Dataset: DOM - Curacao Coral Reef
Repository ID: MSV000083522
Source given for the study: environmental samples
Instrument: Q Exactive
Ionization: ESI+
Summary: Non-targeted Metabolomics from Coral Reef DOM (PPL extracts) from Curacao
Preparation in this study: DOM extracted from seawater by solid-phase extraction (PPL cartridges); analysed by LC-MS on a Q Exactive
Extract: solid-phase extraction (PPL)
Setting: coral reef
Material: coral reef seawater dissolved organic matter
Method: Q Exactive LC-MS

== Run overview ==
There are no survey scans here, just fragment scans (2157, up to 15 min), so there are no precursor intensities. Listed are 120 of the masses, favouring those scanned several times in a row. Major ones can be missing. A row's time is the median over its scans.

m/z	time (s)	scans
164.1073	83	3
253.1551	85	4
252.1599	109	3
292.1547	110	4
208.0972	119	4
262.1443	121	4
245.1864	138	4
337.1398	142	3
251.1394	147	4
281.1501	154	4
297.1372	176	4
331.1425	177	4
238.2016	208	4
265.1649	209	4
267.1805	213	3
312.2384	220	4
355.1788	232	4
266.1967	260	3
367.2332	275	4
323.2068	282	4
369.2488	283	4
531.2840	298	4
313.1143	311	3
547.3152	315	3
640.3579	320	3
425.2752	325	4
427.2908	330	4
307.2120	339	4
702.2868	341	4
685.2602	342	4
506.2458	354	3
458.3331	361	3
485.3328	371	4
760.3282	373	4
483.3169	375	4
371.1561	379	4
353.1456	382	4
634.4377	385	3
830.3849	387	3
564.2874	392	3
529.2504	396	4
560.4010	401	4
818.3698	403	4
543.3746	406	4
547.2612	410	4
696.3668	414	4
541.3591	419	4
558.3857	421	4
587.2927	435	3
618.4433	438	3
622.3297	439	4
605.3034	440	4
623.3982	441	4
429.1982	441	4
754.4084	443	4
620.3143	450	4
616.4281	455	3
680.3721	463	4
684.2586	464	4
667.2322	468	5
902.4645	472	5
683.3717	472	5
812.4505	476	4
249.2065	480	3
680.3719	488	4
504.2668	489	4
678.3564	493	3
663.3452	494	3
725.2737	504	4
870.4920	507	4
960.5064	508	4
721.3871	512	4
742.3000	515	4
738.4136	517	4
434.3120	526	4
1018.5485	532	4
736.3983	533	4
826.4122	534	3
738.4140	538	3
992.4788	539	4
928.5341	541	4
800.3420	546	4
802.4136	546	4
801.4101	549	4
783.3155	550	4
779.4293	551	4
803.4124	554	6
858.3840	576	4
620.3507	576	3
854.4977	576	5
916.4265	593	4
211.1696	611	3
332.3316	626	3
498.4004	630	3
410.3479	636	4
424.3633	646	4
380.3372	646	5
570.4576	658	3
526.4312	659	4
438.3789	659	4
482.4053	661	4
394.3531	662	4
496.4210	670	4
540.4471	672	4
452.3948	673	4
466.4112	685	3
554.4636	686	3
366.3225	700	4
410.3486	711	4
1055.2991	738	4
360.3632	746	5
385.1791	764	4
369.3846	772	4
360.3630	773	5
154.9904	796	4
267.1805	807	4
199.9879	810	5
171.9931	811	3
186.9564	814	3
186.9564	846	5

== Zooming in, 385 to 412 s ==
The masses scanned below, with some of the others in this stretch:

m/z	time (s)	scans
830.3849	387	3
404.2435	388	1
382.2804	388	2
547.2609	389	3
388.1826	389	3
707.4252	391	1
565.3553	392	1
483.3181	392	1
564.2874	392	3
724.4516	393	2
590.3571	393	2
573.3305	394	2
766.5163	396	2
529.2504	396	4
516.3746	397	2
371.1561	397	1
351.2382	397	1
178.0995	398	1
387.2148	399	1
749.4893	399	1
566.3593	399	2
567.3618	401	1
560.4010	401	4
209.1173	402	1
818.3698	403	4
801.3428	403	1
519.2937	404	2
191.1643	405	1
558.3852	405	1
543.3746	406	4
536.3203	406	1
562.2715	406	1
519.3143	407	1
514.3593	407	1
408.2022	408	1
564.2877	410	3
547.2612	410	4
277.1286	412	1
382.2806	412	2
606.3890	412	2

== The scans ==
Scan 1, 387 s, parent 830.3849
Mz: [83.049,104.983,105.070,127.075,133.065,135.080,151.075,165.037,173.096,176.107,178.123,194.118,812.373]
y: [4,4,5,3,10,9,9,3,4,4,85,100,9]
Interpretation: By mass alone: 135.080 C9H11O+, 105.070 C8H9+. Formula: undetermined. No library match.

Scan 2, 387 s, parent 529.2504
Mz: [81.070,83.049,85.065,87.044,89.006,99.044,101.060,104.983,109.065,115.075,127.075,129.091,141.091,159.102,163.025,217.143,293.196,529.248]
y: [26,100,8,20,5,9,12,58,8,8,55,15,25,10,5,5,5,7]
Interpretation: By mass alone: 159.102 C8H15O3+, 141.091 C8H13O2+, 129.091 C7H13O2+, 127.075 C7H11O2+, 115.075 C6H11O2+, 109.065 C7H9O+, 101.060 C5H9O2+, 99.044 C5H7O2+, 87.044 C4H7O2+, 85.065 C5H9O+, 83.049 C5H7O+, 81.070 C6H9+. Formula: undetermined. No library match.

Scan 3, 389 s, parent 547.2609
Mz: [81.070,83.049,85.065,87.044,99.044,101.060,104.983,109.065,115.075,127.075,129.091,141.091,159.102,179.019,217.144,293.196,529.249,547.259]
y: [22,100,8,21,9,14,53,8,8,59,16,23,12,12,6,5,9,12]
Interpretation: Tentative formulas, best first: C23H47O10S2+, score 0.76. The first would be C23H46O10S2 as [M+H]+. Assuming C23H47O10S2+: assigned product ions: 529.249 C23H45O9S2+, 293.196 C14H29O6+, 217.144 C11H21O4+, 159.102 C8H15O3+, 141.091 C8H13O2+, 129.091 C7H13O2+, 127.075 C7H11O2+, 115.075 C6H11O2+, 109.065 C7H9O+, 101.060 C5H9O2+, 99.044 C5H7O2+, 87.044 C4H7O2+, 85.065 C5H9O+, 83.049 C5H7O+, 81.070 C6H9+. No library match.

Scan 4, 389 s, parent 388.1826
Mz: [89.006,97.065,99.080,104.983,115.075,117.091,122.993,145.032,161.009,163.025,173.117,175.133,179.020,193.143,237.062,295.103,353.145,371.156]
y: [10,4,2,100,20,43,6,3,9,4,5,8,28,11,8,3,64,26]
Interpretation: Likely formula C15H30O6S2 ([M+NH4]+, ion C15H34NO6S2+).
Fragment ions: 371.156 = C15H31O6S2+ (NH3 lost); 353.145 = C15H29O5S2+ (H2O + NH3 lost); 193.143 = C9H21O4+; 179.020 = C6H11O2S2+; 175.133 = C9H19O3+; 173.117 = C9H17O3+; 117.091 = C6H13O2+; 115.075 = C6H11O2+; 89.006 = C3H5OS+

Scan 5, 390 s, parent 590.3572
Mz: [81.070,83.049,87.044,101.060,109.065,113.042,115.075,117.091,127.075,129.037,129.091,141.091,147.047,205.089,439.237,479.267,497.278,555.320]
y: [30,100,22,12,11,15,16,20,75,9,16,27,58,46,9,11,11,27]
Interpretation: Mass differences fit H2O + NH3 to 555.320. By mass alone: 141.091 C8H13O2+, 129.091 C7H13O2+, 127.075 C7H11O2+, 117.091 C6H13O2+, 115.075 C6H11O2+, 109.065 C7H9O+, 101.060 C5H9O2+, 87.044 C4H7O2+, 83.049 C5H7O+, 81.070 C6H9+. Tentative formulas, best first: C26H56NO11S+, score 0.15. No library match.

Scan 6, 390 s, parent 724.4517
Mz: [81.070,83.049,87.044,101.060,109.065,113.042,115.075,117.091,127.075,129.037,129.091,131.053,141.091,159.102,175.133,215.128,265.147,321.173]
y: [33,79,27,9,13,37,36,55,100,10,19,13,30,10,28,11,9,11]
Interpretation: By mass alone: 159.102 C8H15O3+, 141.091 C8H13O2+, 129.091 C7H13O2+, 127.075 C7H11O2+, 117.091 C6H13O2+, 115.075 C6H11O2+, 109.065 C7H9O+, 101.060 C5H9O2+, 87.044 C4H7O2+, 83.049 C5H7O+, 81.070 C6H9+. Formula: undetermined. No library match.

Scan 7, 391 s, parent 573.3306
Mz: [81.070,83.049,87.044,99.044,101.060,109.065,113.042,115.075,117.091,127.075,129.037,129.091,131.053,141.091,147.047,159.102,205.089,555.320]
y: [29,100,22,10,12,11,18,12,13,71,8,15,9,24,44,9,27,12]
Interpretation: Mass differences fit H2O to 555.320. Tentative formulas, best first: C26H53O11S+, score 0.85. The first would be C26H52O11S as [M+H]+. Assuming C26H53O11S+: fragment formulas: 555.320 C26H51O10S+, 205.089 C9H17O3S+, 159.102 C8H15O3+, 147.047 C6H11O2S+, 141.091 C8H13O2+, 131.053 C6H11OS+, 129.091 C7H13O2+, 129.037 C6H9OS+, 127.075 C7H11O2+, 117.091 C6H13O2+, 115.075 C6H11O2+, 113.042 C6H9S+, 109.065 C7H9O+, 101.060 C5H9O2+, 99.044 C5H7O2+, 87.044 C4H7O2+, 83.049 C5H7O+, 81.070 C6H9+. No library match.

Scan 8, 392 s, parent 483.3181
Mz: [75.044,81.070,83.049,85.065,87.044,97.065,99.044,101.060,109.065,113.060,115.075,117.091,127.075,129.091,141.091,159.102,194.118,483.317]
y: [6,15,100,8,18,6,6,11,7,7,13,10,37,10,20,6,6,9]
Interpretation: Ion formula probably C23H47O10+. Another ion of the same compound would help confirm this.
Fragment ions: 483.317 = C23H47O10+ precursor; 159.102 = C8H15O3+; 141.091 = C8H13O2+; 129.091 = C7H13O2+; 127.075 = C7H11O2+; 117.091 = C6H13O2+; 115.075 = C6H11O2+; 113.060 = C6H9O2+; 109.065 = C7H9O+; 101.060 = C5H9O2+; 99.044 = C5H7O2+; 97.065 = C6H9O+; 87.044 = C4H7O2+; 85.065 = C5H9O+; 83.049 = C5H7O+; 81.070 = C6H9+; 75.044 = C3H7O2+

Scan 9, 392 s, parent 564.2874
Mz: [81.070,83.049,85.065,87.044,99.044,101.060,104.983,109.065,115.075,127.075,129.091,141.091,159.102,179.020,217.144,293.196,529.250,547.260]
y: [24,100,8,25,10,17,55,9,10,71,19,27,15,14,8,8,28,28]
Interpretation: Mass differences fit NH3 to 547.260, H2O + NH3 to 529.250. By mass alone: 159.102 C8H15O3+, 141.091 C8H13O2+, 129.091 C7H13O2+, 127.075 C7H11O2+, 115.075 C6H11O2+, 109.065 C7H9O+, 101.060 C5H9O2+, 99.044 C5H7O2+, 87.044 C4H7O2+, 85.065 C5H9O+, 83.049 C5H7O+, 81.070 C6H9+. Tentative formulas, best first: C30H43N3NaO4S+, score 0.45. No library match.

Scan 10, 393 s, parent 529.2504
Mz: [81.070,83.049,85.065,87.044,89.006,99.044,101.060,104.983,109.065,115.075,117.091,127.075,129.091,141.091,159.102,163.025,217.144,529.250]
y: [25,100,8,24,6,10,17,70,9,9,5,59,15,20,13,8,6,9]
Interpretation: By mass alone: 159.102 C8H15O3+, 141.091 C8H13O2+, 129.091 C7H13O2+, 127.075 C7H11O2+, 117.091 C6H13O2+, 115.075 C6H11O2+, 109.065 C7H9O+, 101.060 C5H9O2+, 99.044 C5H7O2+, 87.044 C4H7O2+, 85.065 C5H9O+, 83.049 C5H7O+, 81.070 C6H9+. Formula: undetermined. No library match.

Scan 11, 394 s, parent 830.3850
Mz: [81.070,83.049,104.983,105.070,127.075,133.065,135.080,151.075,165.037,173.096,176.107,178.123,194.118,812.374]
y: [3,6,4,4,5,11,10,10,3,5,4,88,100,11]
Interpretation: Mass differences fit H2O to 812.374. By mass alone: 135.080 C9H11O+, 127.075 C7H11O2+, 83.049 C5H7O+. Formula: undetermined. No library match.

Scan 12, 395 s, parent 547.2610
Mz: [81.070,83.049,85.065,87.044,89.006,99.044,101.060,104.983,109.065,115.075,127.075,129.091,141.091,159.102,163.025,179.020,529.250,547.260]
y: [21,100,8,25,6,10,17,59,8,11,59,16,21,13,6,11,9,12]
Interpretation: Tentative formulas, best first: C23H47O10S2+, score 0.75. The first would be C23H46O10S2 as [M+H]+. Assuming C23H47O10S2+: fragment formulas: 529.250 C23H45O9S2+, 159.102 C8H15O3+, 141.091 C8H13O2+, 129.091 C7H13O2+, 127.075 C7H11O2+, 115.075 C6H11O2+, 109.065 C7H9O+, 101.060 C5H9O2+, 99.044 C5H7O2+, 89.006 C3H5OS+, 87.044 C4H7O2+, 85.065 C5H9O+, 83.049 C5H7O+, 81.070 C6H9+. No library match.

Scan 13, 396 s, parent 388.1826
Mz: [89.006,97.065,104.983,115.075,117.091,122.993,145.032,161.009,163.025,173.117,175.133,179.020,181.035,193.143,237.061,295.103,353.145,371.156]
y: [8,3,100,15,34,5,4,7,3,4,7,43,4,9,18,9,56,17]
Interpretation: Likely formula C15H30O6S2 ([M+NH4]+, ion C15H34NO6S2+).
Fragment ions: 371.156 = C15H31O6S2+ (NH3 lost); 353.145 = C15H29O5S2+ (H2O + NH3 lost); 295.103 = C12H23O4S2+; 193.143 = C9H21O4+; 179.020 = C6H11O2S2+; 175.133 = C9H19O3+; 117.091 = C6H13O2+; 115.075 = C6H11O2+; 89.006 = C3H5OS+

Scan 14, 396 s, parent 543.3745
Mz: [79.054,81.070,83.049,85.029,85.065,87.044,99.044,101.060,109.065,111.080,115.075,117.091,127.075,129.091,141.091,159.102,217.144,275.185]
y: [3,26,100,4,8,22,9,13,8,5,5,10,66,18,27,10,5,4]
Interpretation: Ion formula probably C26H55O11+.
Fragment ions: 217.144 = C11H21O4+; 159.102 = C8H15O3+; 141.091 = C8H13O2+; 129.091 = C7H13O2+; 127.075 = C7H11O2+; 117.091 = C6H13O2+; 115.075 = C6H11O2+; 111.080 = C7H11O+; 109.065 = C7H9O+; 101.060 = C5H9O2+; 99.044 = C5H7O2+; 87.044 = C4H7O2+; 85.065 = C5H9O+; 83.049 = C5H7O+; 81.070 = C6H9+

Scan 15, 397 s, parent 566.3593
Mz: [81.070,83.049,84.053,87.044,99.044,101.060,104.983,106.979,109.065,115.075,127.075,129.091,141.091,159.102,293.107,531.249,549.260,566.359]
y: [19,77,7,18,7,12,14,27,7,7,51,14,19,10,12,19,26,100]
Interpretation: By mass alone: 159.102 C8H15O3+, 141.091 C8H13O2+, 129.091 C7H13O2+, 127.075 C7H11O2+, 115.075 C6H11O2+, 109.065 C7H9O+, 101.060 C5H9O2+, 99.044 C5H7O2+, 87.044 C4H7O2+, 83.049 C5H7O+, 81.070 C6H9+. Formula: undetermined. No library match.

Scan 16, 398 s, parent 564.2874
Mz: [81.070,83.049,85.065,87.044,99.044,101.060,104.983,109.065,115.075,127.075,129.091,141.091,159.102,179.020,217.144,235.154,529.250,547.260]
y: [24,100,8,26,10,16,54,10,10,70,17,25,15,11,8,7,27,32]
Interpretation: Mass differences fit NH3 to 547.260, H2O + NH3 to 529.250. By mass alone: 159.102 C8H15O3+, 141.091 C8H13O2+, 129.091 C7H13O2+, 127.075 C7H11O2+, 115.075 C6H11O2+, 109.065 C7H9O+, 101.060 C5H9O2+, 99.044 C5H7O2+, 87.044 C4H7O2+, 85.065 C5H9O+, 83.049 C5H7O+, 81.070 C6H9+. Tentative formulas, best first: C30H43N3NaO4S+, score 0.45. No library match.

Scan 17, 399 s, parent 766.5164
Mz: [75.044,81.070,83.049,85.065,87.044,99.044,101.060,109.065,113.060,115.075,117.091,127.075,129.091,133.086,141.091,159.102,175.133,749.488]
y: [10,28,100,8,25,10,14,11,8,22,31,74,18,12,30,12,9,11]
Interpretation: Mass differences fit NH3 to 749.488. By mass alone: 159.102 C8H15O3+, 141.091 C8H13O2+, 133.086 C6H13O3+, 129.091 C7H13O2+, 127.075 C7H11O2+, 117.091 C6H13O2+, 115.075 C6H11O2+, 113.060 C6H9O2+, 109.065 C7H9O+, 101.060 C5H9O2+, 99.044 C5H7O2+, 87.044 C4H7O2+, 85.065 C5H9O+, 83.049 C5H7O+, 81.070 C6H9+, 75.044 C3H7O2+. Formula: undetermined. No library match.

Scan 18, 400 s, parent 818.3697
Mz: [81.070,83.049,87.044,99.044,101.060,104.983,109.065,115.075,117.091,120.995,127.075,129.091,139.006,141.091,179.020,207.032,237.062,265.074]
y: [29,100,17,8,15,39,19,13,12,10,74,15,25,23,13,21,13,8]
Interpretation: By mass alone: 141.091 C8H13O2+, 129.091 C7H13O2+, 127.075 C7H11O2+, 117.091 C6H13O2+, 115.075 C6H11O2+, 109.065 C7H9O+, 101.060 C5H9O2+, 99.044 C5H7O2+, 87.044 C4H7O2+, 83.049 C5H7O+, 81.070 C6H9+. Formula: undetermined. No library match.

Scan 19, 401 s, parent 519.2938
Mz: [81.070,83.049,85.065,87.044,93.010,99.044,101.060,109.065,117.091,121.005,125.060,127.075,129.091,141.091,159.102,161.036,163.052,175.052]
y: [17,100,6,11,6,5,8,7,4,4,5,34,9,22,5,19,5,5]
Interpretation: By mass alone: 141.091 C8H13O2+, 129.091 C7H13O2+, 127.075 C7H11O2+, 109.065 C7H9O+, 101.060 C5H9O2+, 87.044 C4H7O2+, 85.065 C5H9O+, 83.049 C5H7O+, 81.070 C6H9+. Tentative formulas, best first: C27H44NaO8+, score 0.15; C22H48O11P+, score 0.11. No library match.

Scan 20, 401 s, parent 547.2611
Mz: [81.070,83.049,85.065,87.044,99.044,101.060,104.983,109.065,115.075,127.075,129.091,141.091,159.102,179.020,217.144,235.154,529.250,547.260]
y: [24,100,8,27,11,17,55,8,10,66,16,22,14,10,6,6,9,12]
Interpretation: Tentative formulas, best first: C23H47O10S2+, score 0.80. The first would be C23H46O10S2 as [M+H]+. Assuming C23H47O10S2+: fragments: 529.250 C23H45O9S2+, 217.144 C11H21O4+, 159.102 C8H15O3+, 141.091 C8H13O2+, 129.091 C7H13O2+, 127.075 C7H11O2+, 115.075 C6H11O2+, 109.065 C7H9O+, 101.060 C5H9O2+, 99.044 C5H7O2+, 87.044 C4H7O2+, 85.065 C5H9O+, 83.049 C5H7O+, 81.070 C6H9+. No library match.

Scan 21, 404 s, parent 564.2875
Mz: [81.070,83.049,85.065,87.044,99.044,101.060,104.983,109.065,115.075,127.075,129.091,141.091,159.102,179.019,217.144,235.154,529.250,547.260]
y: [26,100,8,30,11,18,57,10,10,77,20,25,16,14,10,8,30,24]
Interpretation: Mass differences fit NH3 to 547.260, H2O + NH3 to 529.250. By mass alone: 159.102 C8H15O3+, 141.091 C8H13O2+, 129.091 C7H13O2+, 127.075 C7H11O2+, 115.075 C6H11O2+, 109.065 C7H9O+, 101.060 C5H9O2+, 99.044 C5H7O2+, 87.044 C4H7O2+, 85.065 C5H9O+, 83.049 C5H7O+, 81.070 C6H9+. Tentative formulas, best first: C30H43N3NaO4S+, score 0.42. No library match.

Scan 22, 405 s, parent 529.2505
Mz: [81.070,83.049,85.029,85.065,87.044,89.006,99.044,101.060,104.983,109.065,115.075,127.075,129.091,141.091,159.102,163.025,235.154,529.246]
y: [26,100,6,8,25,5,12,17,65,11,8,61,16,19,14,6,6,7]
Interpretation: By mass alone: 159.102 C8H15O3+, 141.091 C8H13O2+, 129.091 C7H13O2+, 127.075 C7H11O2+, 115.075 C6H11O2+, 109.065 C7H9O+, 101.060 C5H9O2+, 99.044 C5H7O2+, 87.044 C4H7O2+, 85.065 C5H9O+, 85.029 C4H5O2+, 83.049 C5H7O+, 81.070 C6H9+. Formula: undetermined. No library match.

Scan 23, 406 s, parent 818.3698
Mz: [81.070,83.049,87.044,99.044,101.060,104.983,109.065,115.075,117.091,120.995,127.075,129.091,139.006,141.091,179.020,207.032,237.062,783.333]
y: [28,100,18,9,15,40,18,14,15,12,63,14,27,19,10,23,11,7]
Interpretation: By mass alone: 141.091 C8H13O2+, 129.091 C7H13O2+, 127.075 C7H11O2+, 117.091 C6H13O2+, 115.075 C6H11O2+, 109.065 C7H9O+, 101.060 C5H9O2+, 99.044 C5H7O2+, 87.044 C4H7O2+, 83.049 C5H7O+, 81.070 C6H9+. Formula: undetermined. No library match.

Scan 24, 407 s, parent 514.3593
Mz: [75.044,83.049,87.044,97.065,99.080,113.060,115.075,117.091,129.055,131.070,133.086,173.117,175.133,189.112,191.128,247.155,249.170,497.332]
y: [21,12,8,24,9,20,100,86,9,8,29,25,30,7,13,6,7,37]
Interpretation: Likely formula C24H48O10 ([M+NH4]+, ion C24H52NO10+).
Fragment ions: 497.332 = C24H49O10+ (NH3 lost); 249.170 = C12H25O5+; 247.155 = C12H23O5+; 191.128 = C9H19O4+; 189.112 = C9H17O4+; 175.133 = C9H19O3+; 173.117 = C9H17O3+; 133.086 = C6H13O3+; 131.070 = C6H11O3+; 129.055 = C6H9O3+; 117.091 = C6H13O2+; 115.075 = C6H11O2+; 113.060 = C6H9O2+; 99.080 = C6H11O+; 97.065 = C6H9O+; 87.044 = C4H7O2+; 83.049 = C5H7O+; 75.044 = C3H7O2+

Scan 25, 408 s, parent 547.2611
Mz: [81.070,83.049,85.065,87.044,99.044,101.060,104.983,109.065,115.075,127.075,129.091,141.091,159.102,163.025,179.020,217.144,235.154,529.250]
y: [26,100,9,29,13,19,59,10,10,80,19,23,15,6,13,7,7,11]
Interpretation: Mass differences fit H2O to 529.250. Tentative formulas, best first: C23H47O10S2+, score 0.71. The first would be C23H46O10S2 as [M+H]+. Assuming C23H47O10S2+: fragment formulas: 529.250 C23H45O9S2+, 217.144 C11H21O4+, 159.102 C8H15O3+, 141.091 C8H13O2+, 129.091 C7H13O2+, 127.075 C7H11O2+, 115.075 C6H11O2+, 109.065 C7H9O+, 101.060 C5H9O2+, 99.044 C5H7O2+, 87.044 C4H7O2+, 85.065 C5H9O+, 83.049 C5H7O+, 81.070 C6H9+. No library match.

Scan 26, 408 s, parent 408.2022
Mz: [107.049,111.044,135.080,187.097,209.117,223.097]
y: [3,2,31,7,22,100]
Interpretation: Composition C21H30NO7+; not identified further. Likely class: Benzene and substituted derivatives.
Fragment ions: 223.097 = C12H15O4+; 209.117 = C12H17O3+; 187.097 = C9H15O4+; 135.080 = C9H11O+

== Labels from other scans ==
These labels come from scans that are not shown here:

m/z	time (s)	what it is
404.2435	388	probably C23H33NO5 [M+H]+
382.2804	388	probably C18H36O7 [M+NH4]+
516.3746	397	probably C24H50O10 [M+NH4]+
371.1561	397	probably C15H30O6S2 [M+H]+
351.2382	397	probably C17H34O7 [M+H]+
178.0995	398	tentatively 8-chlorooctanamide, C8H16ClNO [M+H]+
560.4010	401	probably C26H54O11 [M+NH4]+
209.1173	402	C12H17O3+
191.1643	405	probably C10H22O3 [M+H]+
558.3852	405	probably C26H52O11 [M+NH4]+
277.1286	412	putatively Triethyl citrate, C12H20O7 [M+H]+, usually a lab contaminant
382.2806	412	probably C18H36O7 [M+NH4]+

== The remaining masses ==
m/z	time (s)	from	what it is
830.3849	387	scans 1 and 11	unknown
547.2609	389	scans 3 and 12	unknown
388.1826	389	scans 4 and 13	probably C15H30O6S2 [M+NH4]+
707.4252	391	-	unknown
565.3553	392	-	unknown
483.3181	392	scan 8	tentatively C23H47O10+
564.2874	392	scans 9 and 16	unknown
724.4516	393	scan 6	unknown
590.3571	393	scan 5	unknown
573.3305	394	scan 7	unknown
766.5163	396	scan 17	unknown
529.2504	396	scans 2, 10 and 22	unknown
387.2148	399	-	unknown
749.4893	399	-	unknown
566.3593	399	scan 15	unknown
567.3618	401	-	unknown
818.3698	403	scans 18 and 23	unknown
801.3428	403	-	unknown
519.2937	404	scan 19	unknown
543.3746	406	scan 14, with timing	probably [M+H]+ of the molecule that gives 560.4010 (C26H54O11)
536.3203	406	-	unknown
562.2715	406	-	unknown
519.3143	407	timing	probably [M+Na]+ of the molecule that gives 514.3593 (C24H48O10)
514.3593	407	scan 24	probably C24H48O10 [M+NH4]+
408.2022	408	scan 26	C21H30NO7+
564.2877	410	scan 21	unknown
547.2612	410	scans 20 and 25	unknown
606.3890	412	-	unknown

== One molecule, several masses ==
- At 401 s, 2 masses probably come from one molecule, C26H54O11: 560.4010 [M+NH4]+ and 543.3746 [M+H]+.
- At 407 s, 2 masses probably come from one molecule, C24H48O10: 514.3593 [M+NH4]+ and 519.3143 [M+Na]+.